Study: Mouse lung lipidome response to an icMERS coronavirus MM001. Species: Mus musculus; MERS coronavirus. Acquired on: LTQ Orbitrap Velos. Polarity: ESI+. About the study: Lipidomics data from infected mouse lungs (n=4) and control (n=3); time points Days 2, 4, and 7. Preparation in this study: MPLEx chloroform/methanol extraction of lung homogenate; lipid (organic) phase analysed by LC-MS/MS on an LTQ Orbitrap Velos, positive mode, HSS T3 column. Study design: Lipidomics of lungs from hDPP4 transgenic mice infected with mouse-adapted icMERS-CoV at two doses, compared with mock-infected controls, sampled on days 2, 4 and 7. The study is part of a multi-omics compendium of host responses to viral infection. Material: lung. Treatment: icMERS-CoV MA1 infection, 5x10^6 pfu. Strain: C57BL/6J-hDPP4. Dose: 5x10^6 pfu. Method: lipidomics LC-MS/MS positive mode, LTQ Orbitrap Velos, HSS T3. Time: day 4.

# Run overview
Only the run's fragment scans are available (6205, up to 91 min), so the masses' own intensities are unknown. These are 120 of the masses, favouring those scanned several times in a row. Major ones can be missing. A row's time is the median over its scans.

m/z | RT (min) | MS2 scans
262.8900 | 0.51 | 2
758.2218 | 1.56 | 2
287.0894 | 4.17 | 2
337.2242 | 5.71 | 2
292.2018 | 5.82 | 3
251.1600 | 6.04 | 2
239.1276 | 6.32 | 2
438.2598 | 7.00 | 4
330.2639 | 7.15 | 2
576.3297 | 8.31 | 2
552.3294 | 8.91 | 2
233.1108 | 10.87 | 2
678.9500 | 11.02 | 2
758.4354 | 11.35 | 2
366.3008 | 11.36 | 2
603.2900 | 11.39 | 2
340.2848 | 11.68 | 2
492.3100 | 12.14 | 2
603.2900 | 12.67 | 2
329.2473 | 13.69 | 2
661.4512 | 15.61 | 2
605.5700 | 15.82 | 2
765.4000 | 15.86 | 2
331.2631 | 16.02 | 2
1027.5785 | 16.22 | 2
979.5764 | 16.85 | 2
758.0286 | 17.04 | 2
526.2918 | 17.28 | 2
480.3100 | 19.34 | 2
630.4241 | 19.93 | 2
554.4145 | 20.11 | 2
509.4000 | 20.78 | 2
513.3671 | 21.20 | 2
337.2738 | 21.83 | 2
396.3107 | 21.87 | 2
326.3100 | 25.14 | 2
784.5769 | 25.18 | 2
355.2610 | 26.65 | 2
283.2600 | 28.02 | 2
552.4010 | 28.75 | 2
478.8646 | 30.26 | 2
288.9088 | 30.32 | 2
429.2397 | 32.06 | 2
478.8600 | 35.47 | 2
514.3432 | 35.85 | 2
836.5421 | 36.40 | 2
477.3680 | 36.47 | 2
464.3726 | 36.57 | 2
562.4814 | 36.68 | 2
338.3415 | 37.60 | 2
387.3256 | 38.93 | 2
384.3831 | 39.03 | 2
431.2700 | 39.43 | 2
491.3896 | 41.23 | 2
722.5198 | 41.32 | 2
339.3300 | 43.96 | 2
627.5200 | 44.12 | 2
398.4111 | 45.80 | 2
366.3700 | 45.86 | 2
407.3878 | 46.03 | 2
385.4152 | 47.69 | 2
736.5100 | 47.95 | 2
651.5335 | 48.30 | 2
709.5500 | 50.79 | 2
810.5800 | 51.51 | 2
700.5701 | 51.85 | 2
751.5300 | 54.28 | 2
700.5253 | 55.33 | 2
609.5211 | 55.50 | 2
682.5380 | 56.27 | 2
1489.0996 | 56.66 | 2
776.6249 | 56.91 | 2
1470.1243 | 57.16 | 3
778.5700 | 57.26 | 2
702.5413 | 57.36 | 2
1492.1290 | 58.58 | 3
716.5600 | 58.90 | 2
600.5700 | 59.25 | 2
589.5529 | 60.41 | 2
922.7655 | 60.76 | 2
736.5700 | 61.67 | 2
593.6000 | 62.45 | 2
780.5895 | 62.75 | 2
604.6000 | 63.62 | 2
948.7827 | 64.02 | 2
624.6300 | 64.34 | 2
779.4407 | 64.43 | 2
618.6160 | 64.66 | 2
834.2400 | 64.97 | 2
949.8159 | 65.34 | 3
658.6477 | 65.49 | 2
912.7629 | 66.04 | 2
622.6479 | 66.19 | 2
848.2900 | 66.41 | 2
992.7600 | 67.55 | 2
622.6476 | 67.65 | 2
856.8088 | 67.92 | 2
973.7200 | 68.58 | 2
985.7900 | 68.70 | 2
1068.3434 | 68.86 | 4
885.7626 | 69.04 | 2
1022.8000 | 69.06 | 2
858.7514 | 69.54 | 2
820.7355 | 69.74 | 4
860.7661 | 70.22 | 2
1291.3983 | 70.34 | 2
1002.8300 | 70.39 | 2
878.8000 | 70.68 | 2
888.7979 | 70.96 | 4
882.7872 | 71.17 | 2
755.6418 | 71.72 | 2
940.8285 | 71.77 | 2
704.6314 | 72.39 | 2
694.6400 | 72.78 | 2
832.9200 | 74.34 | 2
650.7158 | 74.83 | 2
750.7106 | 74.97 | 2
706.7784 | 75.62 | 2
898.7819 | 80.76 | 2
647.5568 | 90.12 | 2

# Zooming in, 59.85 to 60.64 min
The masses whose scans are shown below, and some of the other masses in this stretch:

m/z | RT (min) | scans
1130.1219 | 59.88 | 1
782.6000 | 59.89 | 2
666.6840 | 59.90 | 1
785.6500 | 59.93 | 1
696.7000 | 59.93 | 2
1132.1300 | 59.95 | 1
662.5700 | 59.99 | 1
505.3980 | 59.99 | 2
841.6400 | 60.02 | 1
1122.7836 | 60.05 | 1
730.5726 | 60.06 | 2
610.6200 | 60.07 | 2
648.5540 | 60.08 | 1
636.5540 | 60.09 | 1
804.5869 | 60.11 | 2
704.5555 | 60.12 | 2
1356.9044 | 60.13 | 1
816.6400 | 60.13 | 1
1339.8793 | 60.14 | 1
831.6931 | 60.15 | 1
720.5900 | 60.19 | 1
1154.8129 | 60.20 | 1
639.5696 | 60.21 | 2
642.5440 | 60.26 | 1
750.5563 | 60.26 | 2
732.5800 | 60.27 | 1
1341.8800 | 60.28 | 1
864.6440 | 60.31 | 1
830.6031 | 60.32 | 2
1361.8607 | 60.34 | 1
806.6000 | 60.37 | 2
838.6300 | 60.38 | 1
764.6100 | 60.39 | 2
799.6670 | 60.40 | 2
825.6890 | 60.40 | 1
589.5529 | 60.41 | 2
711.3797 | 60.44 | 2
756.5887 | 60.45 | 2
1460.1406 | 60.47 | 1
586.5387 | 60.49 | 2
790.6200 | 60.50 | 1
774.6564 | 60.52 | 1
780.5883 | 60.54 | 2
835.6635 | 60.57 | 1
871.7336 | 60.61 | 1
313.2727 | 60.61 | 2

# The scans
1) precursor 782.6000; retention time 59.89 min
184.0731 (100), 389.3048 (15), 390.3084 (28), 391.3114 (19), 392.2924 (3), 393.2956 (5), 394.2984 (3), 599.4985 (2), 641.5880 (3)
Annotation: Level 4: C45H85NO7P+.
Annotated peaks:
  184.0731 C5H15NO4P+
  389.3048 C25H41O3+

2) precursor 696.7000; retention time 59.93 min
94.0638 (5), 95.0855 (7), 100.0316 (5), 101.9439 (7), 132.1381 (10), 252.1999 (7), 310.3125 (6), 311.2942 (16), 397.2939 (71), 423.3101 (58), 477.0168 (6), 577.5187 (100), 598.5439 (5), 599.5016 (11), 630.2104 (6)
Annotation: Small ions: 132.1381 C7H18NO+, 95.0855 C7H11+. No confident formula. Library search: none.

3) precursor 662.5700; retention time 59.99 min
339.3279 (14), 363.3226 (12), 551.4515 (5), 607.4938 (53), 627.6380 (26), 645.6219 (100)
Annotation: Tentative composition C41H76NO5+. Much of the strong signal is not assigned to this ion.

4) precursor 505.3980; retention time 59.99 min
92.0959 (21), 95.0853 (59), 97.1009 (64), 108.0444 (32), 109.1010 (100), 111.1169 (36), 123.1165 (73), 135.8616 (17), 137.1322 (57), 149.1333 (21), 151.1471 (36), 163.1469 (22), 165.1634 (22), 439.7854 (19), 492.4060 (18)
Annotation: Candidate ion formulas, none certain: C30H53N2O4+, score 0.60. Top candidate: [M+H]+ of C30H52N2O4. Assuming C30H53N2O4+: assigned ions: 165.1634 C12H21+, 163.1469 C12H19+, 151.1471 C11H19+, 149.1333 C11H17+, 137.1322 C10H17+, 123.1165 C9H15+, 111.1169 C8H15+, 109.1010 C8H13+, 108.0444 C6H6NO+, 97.1009 C7H13+, 95.0853 C7H11+. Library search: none.

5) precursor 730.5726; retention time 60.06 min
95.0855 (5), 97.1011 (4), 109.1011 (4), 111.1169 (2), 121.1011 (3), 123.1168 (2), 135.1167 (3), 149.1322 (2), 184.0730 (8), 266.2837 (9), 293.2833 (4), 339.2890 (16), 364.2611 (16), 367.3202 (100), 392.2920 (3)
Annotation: Ion formula C41H81NO7P+; adduct and structure open.
Annotated peaks:
  95.0855 C7H11+
  184.0730 C5H15NO4P+
  266.2837 C18H36N+
  339.2890 C21H39O3+
  367.3202 C23H43O3+

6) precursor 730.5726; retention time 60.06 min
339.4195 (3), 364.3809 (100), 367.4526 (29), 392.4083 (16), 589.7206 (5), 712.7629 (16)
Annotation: Ion formula C41H81NO7P+; adduct and structure open. This scan alone may not settle the call. Much of the strong signal is not assigned to this ion.

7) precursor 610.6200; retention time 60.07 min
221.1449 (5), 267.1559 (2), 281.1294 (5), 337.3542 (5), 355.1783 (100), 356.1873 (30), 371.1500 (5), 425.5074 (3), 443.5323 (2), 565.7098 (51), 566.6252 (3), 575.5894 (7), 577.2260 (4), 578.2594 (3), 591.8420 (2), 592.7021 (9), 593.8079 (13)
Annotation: Likely siloxane background ion. This scan alone may not settle the call.

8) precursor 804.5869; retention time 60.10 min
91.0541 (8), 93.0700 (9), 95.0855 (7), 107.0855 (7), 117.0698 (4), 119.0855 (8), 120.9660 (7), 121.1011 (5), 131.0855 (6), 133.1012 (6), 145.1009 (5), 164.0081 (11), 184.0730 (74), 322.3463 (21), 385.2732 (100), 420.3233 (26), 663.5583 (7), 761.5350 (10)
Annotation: Ion formula C47H83NO7P+; adduct and structure open.
Annotated peaks:
  91.0541 C7H7+
  93.0700 C7H9+
  95.0855 C7H11+
  107.0855 C8H11+
  117.0698 C9H9+
  119.0855 C9H11+
  121.1011 C9H13+
  131.0855 C10H11+
  133.1012 C10H13+
  145.1009 C11H13+
  184.0730 C5H15NO4P+
  322.3463 C22H44N+
  761.5350 C44H76NO7P+•

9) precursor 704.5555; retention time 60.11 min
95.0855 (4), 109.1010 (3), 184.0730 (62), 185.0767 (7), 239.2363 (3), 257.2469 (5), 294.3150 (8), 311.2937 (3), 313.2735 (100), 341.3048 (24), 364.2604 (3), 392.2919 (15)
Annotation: Lipid: PC O-31:1 (C39H78NO7P, [M+H]+). Only the total of carbons and double bonds is known.
Annotated peaks:
  95.0855 C7H11+
  184.0730 C5H15NO4P+
  257.2469 C16H33O2+
  294.3150 C20H40N+
  313.2735 C19H37O3+
  341.3048 C21H41O3+
  392.2919 C20H43NO4P+

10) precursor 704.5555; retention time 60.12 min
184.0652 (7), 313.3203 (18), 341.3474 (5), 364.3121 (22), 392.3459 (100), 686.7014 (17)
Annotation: Ion formula C39H79NO7P+; adduct and structure open. This scan alone may not settle the call.

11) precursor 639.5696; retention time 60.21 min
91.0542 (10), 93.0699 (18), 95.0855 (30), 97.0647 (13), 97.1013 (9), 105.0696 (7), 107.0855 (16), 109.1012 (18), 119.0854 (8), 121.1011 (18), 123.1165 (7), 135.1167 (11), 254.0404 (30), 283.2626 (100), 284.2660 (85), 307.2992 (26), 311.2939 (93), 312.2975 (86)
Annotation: Small ions: 135.1167 C10H15+, 123.1165 C9H15+, 121.1011 C9H13+, 119.0854 C9H11+, 109.1012 C8H13+, 107.0855 C8H11+, 105.0696 C8H9+, 97.1013 C7H13+, 95.0855 C7H11+, 93.0699 C7H9+, 91.0542 C7H7+. No confident formula. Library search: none.

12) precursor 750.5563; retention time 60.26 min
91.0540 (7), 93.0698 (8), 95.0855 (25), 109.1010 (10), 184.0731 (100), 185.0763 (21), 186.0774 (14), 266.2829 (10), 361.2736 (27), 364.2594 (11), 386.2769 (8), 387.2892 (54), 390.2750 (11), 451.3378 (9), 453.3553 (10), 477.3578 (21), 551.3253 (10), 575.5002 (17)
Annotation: Small ions: 109.1010 C8H13+, 95.0855 C7H11+, 93.0698 C7H9+, 91.0540 C7H7+. No confident formula. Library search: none.

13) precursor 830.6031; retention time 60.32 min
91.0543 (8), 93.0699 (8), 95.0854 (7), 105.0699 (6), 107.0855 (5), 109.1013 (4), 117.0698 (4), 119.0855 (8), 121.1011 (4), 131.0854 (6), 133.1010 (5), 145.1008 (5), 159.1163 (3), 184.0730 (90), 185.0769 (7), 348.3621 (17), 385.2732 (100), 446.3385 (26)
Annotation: Ion formula C49H85NO7P+; adduct and structure open. Likely class: Glycerophospholipids.
Annotated peaks:
  91.0543 C7H7+
  93.0699 C7H9+
  95.0854 C7H11+
  105.0699 C8H9+
  107.0855 C8H11+
  117.0698 C9H9+
  119.0855 C9H11+
  121.1011 C9H13+
  131.0854 C10H11+
  133.1010 C10H13+
  145.1008 C11H13+
  184.0730 C5H15NO4P+
  348.3621 C24H46N+

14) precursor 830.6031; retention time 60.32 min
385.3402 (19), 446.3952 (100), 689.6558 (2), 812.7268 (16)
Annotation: Ion formula C49H85NO7P+; adduct and structure open. This scan alone may not settle the call.

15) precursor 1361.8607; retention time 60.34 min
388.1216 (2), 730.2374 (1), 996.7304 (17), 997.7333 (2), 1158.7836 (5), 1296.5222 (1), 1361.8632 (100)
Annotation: C68H126N2NaO23+; most likely C68H126N2O23 as [M+Na]+. No structure assigned.
Ranked candidates for C68H126N2O23 [M+Na]+:
  Gb4Cer d18:1/24:0, CCCCCCCCCCCCCC=CC(O)C(COC1OC(CO)C(OC2OC(CO)C(OC3OC(CO)C(O)C(OC4OC(CO)C(O)C(O)C4NC(C)=O)C3O)C(O)C2O)C(O)C1O)NC(=O)CCCCCCCCCCCCCCCCCCCCCCC 12%
  something else 88%
Annotated peaks:
  1158.7836 C60H113NNaO18+
  1361.8632 C68H126N2NaO23+ (precursor)

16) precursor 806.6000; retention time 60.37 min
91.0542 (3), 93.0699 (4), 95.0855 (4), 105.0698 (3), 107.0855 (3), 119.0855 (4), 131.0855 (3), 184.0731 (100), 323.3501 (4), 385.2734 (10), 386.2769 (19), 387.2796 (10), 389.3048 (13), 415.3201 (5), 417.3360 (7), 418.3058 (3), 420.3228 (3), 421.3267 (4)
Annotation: Level 4: C47H85NO7P+.
Annotated peaks:
  93.0699 C7H9+
  119.0855 C9H11+
  184.0731 C5H15NO4P+
  389.3048 C25H41O3+
  415.3201 C27H43O3+
  417.3360 C27H45O3+

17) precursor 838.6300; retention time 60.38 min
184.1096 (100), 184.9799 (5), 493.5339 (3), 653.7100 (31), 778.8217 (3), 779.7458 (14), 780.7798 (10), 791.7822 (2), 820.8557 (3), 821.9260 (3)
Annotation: Likely the lipid PC 40:4 (C48H88NO8P, [M+H]+).
Annotated peaks:
  184.1096 C6H19NO3P+

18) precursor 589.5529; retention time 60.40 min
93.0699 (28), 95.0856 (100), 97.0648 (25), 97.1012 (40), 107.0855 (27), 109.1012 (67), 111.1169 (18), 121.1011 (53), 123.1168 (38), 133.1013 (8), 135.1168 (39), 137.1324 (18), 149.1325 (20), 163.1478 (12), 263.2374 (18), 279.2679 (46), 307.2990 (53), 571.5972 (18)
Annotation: C39H73O3+; most likely C39H72O3 as [M+H]+. No structure assigned.
Annotated peaks:
  93.0699 C7H9+
  95.0856 C7H11+
  97.0648 C6H9O+
  97.1012 C7H13+
  107.0855 C8H11+
  109.1012 C8H13+
  111.1169 C8H15+
  121.1011 C9H13+
  123.1168 C9H15+
  133.1013 C10H13+
  135.1168 C10H15+
  137.1324 C10H17+
  149.1325 C11H17+
  163.1478 C12H19+
  263.2374 C18H31O+
  279.2679 C19H35O+
  307.2990 C21H39O+

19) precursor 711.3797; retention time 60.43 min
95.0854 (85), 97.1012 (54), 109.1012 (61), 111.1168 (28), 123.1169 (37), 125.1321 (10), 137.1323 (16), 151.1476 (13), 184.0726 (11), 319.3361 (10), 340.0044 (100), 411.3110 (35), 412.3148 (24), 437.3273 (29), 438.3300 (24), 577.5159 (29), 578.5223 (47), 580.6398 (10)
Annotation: Small ions: 151.1476 C11H19+, 137.1323 C10H17+, 125.1321 C9H17+, 123.1169 C9H15+, 111.1168 C8H15+, 109.1012 C8H13+, 97.1012 C7H13+, 95.0854 C7H11+. No confident formula. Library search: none.

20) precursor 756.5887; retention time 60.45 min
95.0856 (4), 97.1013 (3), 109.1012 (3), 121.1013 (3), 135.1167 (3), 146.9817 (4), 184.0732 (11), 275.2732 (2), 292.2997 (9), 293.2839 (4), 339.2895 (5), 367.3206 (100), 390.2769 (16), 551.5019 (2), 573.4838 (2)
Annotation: Ion formula C43H83NO7P+; adduct and structure open.
Annotated peaks:
  95.0856 C7H11+
  184.0732 C5H15NO4P+
  292.2997 C20H38N+
  293.2839 C20H37O+
  339.2895 C21H39O3+
  367.3206 C23H43O3+

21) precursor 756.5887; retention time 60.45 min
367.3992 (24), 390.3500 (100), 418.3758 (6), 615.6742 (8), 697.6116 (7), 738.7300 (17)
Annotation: Ion formula C43H83NO7P+; adduct and structure open. This scan alone may not settle the call.

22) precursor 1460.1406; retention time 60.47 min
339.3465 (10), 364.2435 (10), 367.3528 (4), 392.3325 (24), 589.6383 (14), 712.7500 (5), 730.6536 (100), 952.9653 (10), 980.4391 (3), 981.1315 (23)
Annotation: Tentative composition C82H161N2O14P2+. This ion alone may not settle the call. Much of the strong signal is not assigned to this ion.

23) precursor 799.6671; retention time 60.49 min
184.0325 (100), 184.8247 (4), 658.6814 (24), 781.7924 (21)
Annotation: Tentative composition C46H92N2O6P+. This scan alone may not settle the call.

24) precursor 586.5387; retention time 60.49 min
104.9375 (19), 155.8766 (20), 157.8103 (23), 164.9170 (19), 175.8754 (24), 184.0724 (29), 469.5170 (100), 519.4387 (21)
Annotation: Tentative composition C35H72NO5+.

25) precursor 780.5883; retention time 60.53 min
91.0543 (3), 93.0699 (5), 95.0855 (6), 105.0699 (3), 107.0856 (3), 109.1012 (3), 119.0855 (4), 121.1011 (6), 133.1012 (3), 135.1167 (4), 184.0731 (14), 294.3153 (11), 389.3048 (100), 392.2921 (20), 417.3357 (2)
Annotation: Ion formula C45H83NO7P+; adduct and structure open.
Annotated peaks:
  93.0699 C7H9+
  95.0855 C7H11+
  121.1011 C9H13+
  184.0731 C5H15NO4P+
  294.3153 C20H40N+
  389.3048 C25H41O3+

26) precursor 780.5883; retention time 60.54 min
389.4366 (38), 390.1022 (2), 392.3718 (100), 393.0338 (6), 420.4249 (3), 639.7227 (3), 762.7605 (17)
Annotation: Tentative composition C45H83NO7P+. Much of the strong signal is not assigned to this ion.

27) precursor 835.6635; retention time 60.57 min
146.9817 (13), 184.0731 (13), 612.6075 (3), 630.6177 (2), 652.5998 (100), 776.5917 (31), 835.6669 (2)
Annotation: C47H93N2NaO6P+; most likely C47H93N2O6P as [M+Na]+. No structure assigned. Likely class: Sphingolipids.
Annotated peaks:
  146.9817 C2H5NaO4P+
  776.5917 C44H84NNaO6P+
  835.6669 C47H93N2NaO6P+ (precursor)

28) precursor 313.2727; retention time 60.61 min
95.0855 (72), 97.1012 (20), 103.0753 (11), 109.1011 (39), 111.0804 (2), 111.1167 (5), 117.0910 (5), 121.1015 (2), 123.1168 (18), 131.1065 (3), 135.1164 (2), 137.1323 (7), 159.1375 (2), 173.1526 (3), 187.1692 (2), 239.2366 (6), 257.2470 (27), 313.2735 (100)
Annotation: Likely the lipid MG 16:0 (C19H38O4, [M+H-H2O]+).
Annotated peaks:
  95.0855 C7H11+
  97.1012 C7H13+
  103.0753 C5H11O2+
  109.1011 C8H13+
  111.1167 C8H15+
  117.0910 C6H13O2+
  123.1168 C9H15+
  137.1323 C10H17+
  239.2366 C16H31O+
  257.2470 C16H33O2+
  313.2735 C19H37O3+ (precursor)

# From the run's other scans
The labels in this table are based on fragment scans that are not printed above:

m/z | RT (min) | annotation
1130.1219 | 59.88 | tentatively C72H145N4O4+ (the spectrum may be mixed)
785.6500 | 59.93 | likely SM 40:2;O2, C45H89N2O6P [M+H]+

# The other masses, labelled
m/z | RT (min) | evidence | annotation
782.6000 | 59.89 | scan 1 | C45H85NO7P+
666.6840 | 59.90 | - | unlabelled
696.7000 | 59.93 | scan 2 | unlabelled
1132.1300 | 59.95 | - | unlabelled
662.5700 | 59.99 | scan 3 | tentatively C41H76NO5+ (the spectrum may be mixed)
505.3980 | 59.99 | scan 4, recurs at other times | unlabelled (perhaps background, or a peak's tail)
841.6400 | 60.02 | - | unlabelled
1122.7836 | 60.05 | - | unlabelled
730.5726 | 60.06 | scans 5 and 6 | C41H81NO7P+
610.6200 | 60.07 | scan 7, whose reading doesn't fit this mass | unlabelled
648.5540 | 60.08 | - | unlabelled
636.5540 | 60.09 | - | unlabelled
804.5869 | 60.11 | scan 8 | C47H83NO7P+
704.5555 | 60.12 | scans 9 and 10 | PC O-31:1, C39H78NO7P [M+H]+
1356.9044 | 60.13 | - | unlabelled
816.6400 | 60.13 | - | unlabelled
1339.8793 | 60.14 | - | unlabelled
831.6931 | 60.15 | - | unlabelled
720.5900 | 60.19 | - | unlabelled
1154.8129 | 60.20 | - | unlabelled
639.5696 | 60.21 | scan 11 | unlabelled
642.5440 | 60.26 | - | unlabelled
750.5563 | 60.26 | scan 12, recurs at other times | unlabelled (perhaps background, or a peak's tail)
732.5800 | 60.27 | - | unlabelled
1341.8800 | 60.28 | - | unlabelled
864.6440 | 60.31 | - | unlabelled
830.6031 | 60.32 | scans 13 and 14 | C49H85NO7P+
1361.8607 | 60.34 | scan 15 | probably C68H126N2O23 [M+Na]+
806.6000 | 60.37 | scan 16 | C47H85NO7P+
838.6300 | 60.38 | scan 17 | likely PC 40:4, C48H88NO8P [M+H]+
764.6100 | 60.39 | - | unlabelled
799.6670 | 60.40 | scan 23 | tentatively C46H92N2O6P+
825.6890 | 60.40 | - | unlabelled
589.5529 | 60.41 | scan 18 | probably C39H72O3 [M+H]+
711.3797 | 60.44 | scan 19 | unlabelled
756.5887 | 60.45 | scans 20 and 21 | C43H83NO7P+
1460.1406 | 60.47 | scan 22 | tentatively C82H161N2O14P2+ (the spectrum may be mixed)
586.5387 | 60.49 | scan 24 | tentatively C35H72NO5+
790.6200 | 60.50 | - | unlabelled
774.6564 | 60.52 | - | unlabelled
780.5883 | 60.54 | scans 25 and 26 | C45H83NO7P+
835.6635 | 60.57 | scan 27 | probably C47H93N2O6P [M+Na]+
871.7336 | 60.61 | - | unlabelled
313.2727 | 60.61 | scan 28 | likely MG 16:0, C19H38O4 [M+H-H2O]+